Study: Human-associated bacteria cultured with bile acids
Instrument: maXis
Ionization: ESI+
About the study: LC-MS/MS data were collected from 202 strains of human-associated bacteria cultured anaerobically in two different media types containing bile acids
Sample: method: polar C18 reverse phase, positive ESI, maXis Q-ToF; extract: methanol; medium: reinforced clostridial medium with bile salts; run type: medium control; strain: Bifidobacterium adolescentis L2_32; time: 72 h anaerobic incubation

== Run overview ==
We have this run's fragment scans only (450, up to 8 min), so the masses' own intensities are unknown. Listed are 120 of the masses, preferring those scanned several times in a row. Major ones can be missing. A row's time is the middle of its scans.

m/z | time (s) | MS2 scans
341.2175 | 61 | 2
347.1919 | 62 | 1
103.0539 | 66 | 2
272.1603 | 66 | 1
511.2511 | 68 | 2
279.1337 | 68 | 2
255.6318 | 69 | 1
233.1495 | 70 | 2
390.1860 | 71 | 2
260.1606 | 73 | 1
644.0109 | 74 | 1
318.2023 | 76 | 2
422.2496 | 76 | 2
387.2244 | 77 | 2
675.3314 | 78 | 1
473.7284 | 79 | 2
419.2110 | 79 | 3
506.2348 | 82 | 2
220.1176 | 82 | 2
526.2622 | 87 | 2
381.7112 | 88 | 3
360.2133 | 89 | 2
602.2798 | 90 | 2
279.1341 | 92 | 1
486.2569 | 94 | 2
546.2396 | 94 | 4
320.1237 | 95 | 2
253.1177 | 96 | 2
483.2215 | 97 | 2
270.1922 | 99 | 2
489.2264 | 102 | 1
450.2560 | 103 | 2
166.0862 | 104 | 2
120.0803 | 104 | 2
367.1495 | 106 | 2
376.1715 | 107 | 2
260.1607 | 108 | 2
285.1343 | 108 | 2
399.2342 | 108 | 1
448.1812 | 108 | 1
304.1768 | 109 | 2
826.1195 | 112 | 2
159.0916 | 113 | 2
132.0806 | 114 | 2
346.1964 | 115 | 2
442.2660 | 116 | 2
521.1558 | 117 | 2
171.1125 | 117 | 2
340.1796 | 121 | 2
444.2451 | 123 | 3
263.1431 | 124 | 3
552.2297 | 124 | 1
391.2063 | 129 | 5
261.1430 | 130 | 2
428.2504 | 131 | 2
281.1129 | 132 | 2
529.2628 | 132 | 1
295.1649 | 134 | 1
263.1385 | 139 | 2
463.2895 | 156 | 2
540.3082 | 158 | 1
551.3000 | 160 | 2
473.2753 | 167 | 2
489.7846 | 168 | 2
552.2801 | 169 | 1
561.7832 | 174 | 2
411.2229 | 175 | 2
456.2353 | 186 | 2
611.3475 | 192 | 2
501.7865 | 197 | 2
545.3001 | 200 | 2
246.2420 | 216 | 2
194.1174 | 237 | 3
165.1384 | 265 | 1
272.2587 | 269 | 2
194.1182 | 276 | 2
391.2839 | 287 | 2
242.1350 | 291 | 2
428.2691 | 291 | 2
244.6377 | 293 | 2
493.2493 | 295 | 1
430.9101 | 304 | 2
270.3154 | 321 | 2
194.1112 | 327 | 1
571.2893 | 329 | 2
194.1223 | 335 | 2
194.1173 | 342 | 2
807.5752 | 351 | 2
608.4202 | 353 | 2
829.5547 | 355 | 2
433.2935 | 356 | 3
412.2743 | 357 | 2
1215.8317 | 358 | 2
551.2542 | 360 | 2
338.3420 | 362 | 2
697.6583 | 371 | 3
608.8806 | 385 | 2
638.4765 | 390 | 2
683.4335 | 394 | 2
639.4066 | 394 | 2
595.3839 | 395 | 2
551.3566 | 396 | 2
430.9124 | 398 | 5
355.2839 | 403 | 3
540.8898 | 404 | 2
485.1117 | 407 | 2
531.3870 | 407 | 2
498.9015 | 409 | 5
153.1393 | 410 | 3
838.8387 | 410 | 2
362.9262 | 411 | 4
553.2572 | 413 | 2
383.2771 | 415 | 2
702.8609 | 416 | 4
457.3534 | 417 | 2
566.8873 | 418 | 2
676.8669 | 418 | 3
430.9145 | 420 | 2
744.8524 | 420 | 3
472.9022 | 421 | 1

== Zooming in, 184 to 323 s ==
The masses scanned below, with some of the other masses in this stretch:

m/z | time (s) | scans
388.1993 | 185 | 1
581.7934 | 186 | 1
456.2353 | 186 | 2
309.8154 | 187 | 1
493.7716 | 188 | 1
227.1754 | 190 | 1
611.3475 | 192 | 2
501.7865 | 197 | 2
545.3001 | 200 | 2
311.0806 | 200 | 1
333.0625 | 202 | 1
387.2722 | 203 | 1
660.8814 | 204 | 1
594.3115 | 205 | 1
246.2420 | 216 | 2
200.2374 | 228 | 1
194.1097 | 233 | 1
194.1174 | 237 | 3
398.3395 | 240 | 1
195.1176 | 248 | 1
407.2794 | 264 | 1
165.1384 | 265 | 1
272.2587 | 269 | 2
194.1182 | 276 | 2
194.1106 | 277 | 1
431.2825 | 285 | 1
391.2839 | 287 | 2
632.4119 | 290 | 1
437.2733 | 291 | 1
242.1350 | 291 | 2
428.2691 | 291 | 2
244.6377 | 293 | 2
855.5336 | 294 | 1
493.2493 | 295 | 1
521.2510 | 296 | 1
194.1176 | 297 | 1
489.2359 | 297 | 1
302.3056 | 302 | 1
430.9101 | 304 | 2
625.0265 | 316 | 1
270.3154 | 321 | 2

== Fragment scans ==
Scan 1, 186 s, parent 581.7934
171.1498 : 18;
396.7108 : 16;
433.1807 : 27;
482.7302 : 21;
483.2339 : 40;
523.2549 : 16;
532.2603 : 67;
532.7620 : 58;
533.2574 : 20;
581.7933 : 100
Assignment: Fragments with one fitting formula: 171.1498 C9H19N2O+. No formula scored well. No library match.

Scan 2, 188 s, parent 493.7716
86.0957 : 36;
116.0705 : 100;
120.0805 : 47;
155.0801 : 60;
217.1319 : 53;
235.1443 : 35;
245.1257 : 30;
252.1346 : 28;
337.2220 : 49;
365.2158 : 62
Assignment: Fragments with one fitting formula: 120.0805 C8H10N+, 116.0705 C5H10NO2+, 86.0957 C5H12N+. Often a marker: 120.0805 (phenylalanine immonium), 86.0957 (leucine or isoleucine immonium); isomers are possible. No formula scored well. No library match.

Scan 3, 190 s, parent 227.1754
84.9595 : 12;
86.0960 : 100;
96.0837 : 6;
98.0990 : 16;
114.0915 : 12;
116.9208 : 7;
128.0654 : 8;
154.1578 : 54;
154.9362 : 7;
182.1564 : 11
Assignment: Composition C12H23N2O2+; not identified further. Estimated probability 0.97. Class: Carboxylic acids and derivatives. A better scan would help confirm this.
Peak assignments:
m/z 114.0915 C6H12NO+ loss of C6H11NO
m/z 86.0960 C5H12N+ loss of C7H11NO2
Structure candidates, most likely first:
Leucylleucine, CC(C)CC(N)C(=O)NC(CC(C)C)C(=O)O as [M+H-H2O]+ (0.06)
Cyclo-(Leu-Ile), CCC(C)C1N=C(O)C(CC(C)C)N=C1O as [M+H]+ (0.05)
Cyclo(L-leucyl-leucyl), CC(C)CC1NC(=O)C(CC(C)C)NC1=O as [M+H]+ (0.03)
not listed (0.86)

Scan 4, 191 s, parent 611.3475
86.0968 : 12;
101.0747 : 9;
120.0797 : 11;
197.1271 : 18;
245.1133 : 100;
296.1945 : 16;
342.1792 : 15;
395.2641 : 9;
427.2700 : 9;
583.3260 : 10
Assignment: Fragments with one fitting formula: 86.0968 C5H12N+. No formula scored well. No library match.

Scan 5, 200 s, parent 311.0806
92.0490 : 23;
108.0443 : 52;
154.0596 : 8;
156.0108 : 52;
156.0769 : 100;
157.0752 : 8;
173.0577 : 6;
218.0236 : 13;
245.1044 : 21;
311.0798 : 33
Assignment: Sulfadimethoxine, C12H14N4O4S, [M+H]+, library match (level 2). SMILES c1(OC)nc(NS(=O)(=O)c2ccc(N)cc2)cc(OC)n1 Ambiguous: Sulfadoxine (COc1ncnc(NS(=O)(=O)c2ccc(N)cc2)c1OC) fits too. Belongs to Benzene and substituted derivatives.
Peak assignments:
m/z 311.0798 C12H15N4O4S+ (precursor)
m/z 245.1044 C12H13N4O2+ loss of H2O2S
m/z 218.0236 C6H8N3O4S+ loss of C6H7N
m/z 156.0769 C6H10N3O2+ loss of C6H5NO2S
m/z 156.0108 C6H6NO2S+ loss of C6H9N3O2
m/z 108.0443 C6H6NO+
m/z 92.0490 C6H6N+

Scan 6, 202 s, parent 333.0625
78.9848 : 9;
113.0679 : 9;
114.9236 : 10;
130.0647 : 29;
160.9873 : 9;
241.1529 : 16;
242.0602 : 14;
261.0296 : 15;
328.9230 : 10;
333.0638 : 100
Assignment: Elutes with scan 5, and the two masses fit one molecule, C12H14N4O4S, as [M+H]+ there and [M+Na]+ here. Going by this scan only: Fragments with one fitting formula: 130.0647 C9H8N+. Often a marker: 130.0647 (indole methylene); isomers are possible. No formula scored well. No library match.

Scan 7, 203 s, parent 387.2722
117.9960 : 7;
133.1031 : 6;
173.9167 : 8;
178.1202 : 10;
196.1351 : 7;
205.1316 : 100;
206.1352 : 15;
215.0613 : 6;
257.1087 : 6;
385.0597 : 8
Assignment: Composition C20H36N4NaO2+; not identified further. A better scan would help confirm this. Estimated probability 0.93.
Peak assignments:
m/z 205.1316 C10H18N2NaO+ loss of C10H18N2O
m/z 178.1202 C9H17NNaO+

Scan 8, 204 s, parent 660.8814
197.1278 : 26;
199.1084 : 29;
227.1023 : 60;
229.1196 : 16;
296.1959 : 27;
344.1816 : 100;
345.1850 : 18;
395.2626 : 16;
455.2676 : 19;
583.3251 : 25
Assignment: No formula scored well. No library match.

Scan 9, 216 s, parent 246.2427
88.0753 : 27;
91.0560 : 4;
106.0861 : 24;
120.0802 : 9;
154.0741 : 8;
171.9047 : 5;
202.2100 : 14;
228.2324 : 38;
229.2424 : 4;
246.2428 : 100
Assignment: Ion C14H32NO2+, likely [M+H]+ of C14H31NO2; structure open. A better scan would help confirm this. Estimated probability 0.79.
Peak assignments:
m/z 246.2428 C14H32NO2+ (precursor)
m/z 228.2324 C14H30NO+ loss of H2O
m/z 106.0861 C4H12NO2+ loss of C10H20
m/z 88.0753 C4H10NO+ loss of C10H22O
Structure candidates, most likely first:
2-[decyl(2-hydroxyethyl)amino]ethanol, CCCCCCCCCCN(CCO)CCO as [M+H]+ (0.35)
Myristic acid, CCCCCCCCCCCCCC(=O)O as [M+NH4]+ (0.11)
not listed (0.54)

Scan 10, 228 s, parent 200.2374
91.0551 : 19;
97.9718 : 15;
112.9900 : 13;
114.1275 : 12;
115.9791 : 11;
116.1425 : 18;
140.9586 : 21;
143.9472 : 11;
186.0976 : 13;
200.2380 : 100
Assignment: Ion formula probably C13H30N+.

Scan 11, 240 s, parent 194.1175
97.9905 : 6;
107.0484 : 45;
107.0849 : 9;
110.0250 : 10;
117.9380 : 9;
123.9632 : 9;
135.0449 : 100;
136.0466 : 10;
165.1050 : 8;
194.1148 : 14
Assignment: Composition C11H16NO2+; not identified further. A better scan would help confirm this. Estimated probability 0.98.
Peak assignments:
m/z 135.0449 C8H7O2+ loss of C3H9N
m/z 107.0849 C8H11+ loss of C3H5NO2
m/z 107.0484 C7H7O+ loss of C4H9NO
Structure candidates, most likely first:
(4-carboxyphenyl)methyl-trimethylazanium, C[N+](C)(C)Cc1ccc(C(=O)O)cc1 as [M]+ (0.13)
2-phenyl-2-(trimethylazaniumyl)acetate, C[N+](C)(C)C(C(=O)[O-])c1ccccc1 as [M+H]+ (0.03)
C[N+](C)(C)CC(=O)c1ccc(O)cc1 as [M]+ (in silico) (0.03)
not listed (0.81)

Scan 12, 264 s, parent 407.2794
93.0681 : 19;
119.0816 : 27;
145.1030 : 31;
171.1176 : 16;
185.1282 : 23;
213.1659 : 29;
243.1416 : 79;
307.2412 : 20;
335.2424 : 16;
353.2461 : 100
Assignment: Tentatively 3-alpha-7-beta-12-keto, CC(CCC(=O)O)C1CCC2C3C(O)CC4CC(O)CCC4(C)C3CC(=O)C12C (C24H38O5, [M+H]+). Some main peaks are unassigned, so the spectrum may be mixed.

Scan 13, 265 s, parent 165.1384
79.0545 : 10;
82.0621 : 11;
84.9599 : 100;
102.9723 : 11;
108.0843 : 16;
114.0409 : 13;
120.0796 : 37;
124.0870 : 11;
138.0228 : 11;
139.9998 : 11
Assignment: Mass differences fit C2H7N to 120.0796. Fragments with one fitting formula: 79.0545 C6H7+. No formula scored well. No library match.

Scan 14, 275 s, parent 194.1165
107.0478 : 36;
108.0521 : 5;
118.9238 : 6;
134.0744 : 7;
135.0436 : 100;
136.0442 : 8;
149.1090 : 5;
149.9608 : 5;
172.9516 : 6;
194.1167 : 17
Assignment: Ion formula probably C11H16NO2+. A better scan would help confirm this. Estimated probability 0.88.
Peak assignments:
m/z 194.1167 C11H16NO2+ (precursor)
m/z 135.0436 C8H7O2+ loss of C3H9N

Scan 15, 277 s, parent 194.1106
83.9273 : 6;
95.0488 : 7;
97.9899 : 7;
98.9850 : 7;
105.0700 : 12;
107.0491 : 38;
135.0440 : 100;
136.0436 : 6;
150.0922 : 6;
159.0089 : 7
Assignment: No formula scored well. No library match.

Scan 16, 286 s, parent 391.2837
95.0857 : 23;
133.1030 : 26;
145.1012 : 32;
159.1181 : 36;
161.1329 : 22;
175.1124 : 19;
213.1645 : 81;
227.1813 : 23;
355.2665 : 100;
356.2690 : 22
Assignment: Ion C24H39O4+, likely [M+H]+ of C24H38O4; structure open.

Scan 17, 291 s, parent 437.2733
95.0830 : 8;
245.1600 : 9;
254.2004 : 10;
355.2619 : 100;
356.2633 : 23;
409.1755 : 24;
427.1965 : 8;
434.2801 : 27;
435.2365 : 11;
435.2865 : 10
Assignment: Ion formula probably C25H41O4S+. A better scan would help confirm this.

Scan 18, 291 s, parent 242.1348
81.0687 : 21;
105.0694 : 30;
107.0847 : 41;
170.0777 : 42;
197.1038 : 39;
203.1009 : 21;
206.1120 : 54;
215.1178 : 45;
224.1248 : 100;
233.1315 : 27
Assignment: Mass differences fit H2O to 224.1248. No formula scored well. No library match.

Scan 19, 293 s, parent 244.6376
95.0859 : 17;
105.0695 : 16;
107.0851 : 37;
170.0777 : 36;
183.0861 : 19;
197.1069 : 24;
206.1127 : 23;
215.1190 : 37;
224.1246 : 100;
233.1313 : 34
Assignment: No formula scored well. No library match.

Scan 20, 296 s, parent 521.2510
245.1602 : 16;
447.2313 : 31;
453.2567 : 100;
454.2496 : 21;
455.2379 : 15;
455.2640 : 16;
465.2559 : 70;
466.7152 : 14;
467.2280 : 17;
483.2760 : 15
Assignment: Ion formula probably C29H38NaO7+. This ion alone may not settle the call.

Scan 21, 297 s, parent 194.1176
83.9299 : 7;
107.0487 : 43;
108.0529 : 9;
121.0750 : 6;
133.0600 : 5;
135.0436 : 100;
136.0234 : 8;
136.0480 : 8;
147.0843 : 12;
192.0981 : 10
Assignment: Composition C11H16NO2+; not identified further. A better scan would help confirm this. Estimated probability 0.97.
Peak assignments:
m/z 135.0436 C8H7O2+ loss of C3H9N
m/z 107.0487 C7H7O+ loss of C4H9NO

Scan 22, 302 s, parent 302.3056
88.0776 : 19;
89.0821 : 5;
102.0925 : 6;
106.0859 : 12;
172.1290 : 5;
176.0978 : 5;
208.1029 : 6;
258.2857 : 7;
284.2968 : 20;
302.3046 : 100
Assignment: Composition C18H40NO2+; not identified further.

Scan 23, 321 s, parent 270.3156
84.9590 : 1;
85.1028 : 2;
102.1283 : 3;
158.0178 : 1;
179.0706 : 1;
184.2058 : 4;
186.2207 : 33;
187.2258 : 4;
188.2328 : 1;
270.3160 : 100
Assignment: Composition C18H40N+; not identified further. Estimated probability 0.97. Class: Organonitrogen compounds. A better scan would help confirm this.
Peak assignments:
m/z 270.3160 C18H40N+ (precursor)
m/z 186.2207 C12H28N+ loss of C6H12
m/z 184.2058 C12H26N+ loss of C6H14
m/z 102.1283 C6H16N+ loss of C12H24

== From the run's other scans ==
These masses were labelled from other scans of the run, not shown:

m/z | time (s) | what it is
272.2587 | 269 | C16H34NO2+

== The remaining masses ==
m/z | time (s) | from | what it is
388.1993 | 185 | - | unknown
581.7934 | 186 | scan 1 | unknown
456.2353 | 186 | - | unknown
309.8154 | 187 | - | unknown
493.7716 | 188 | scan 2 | unknown
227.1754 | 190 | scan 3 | probably C12H23N2O2+
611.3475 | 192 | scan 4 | unknown
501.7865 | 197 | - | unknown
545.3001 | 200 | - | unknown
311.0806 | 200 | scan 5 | putatively Sulfadimethoxine or an isomer, C12H14N4O4S [M+H]+, often an added standard
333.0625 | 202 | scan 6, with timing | probably [M+Na]+ of the molecule that gives 311.0806 (putatively Sulfadimethoxine or an isomer), often an added standard
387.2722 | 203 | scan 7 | probably C20H36N4NaO2+
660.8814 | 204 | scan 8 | unknown
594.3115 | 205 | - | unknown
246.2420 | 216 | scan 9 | probably C14H31NO2 [M+H]+
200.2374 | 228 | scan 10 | tentatively C13H30N+
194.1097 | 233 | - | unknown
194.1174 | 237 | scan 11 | probably C11H16NO2+
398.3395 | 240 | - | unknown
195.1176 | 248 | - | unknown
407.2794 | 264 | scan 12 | tentatively 3-alpha-7-beta-12-keto, C24H38O5 [M+H]+ (the spectrum may be mixed)
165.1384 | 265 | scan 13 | unknown
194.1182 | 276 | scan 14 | tentatively C11H16NO2+
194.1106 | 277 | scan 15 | unknown
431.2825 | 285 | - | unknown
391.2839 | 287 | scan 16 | probably C24H38O4 [M+H]+
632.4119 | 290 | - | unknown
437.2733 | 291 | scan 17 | tentatively C25H41O4S+
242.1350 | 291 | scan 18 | unknown
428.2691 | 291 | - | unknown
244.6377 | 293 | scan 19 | unknown
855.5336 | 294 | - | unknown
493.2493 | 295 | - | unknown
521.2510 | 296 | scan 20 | tentatively C29H38NaO7+
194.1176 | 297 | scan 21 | probably C11H16NO2+
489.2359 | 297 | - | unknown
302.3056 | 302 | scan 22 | probably C18H40NO2+
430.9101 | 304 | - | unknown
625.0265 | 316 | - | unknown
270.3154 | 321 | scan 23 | probably C18H40N+

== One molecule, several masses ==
- At 200 s, 2 masses probably come from one molecule, putatively Sulfadimethoxine or an isomer (C12H14N4O4S), often an added standard: 311.0806 [M+H]+ and 333.0625 [M+Na]+.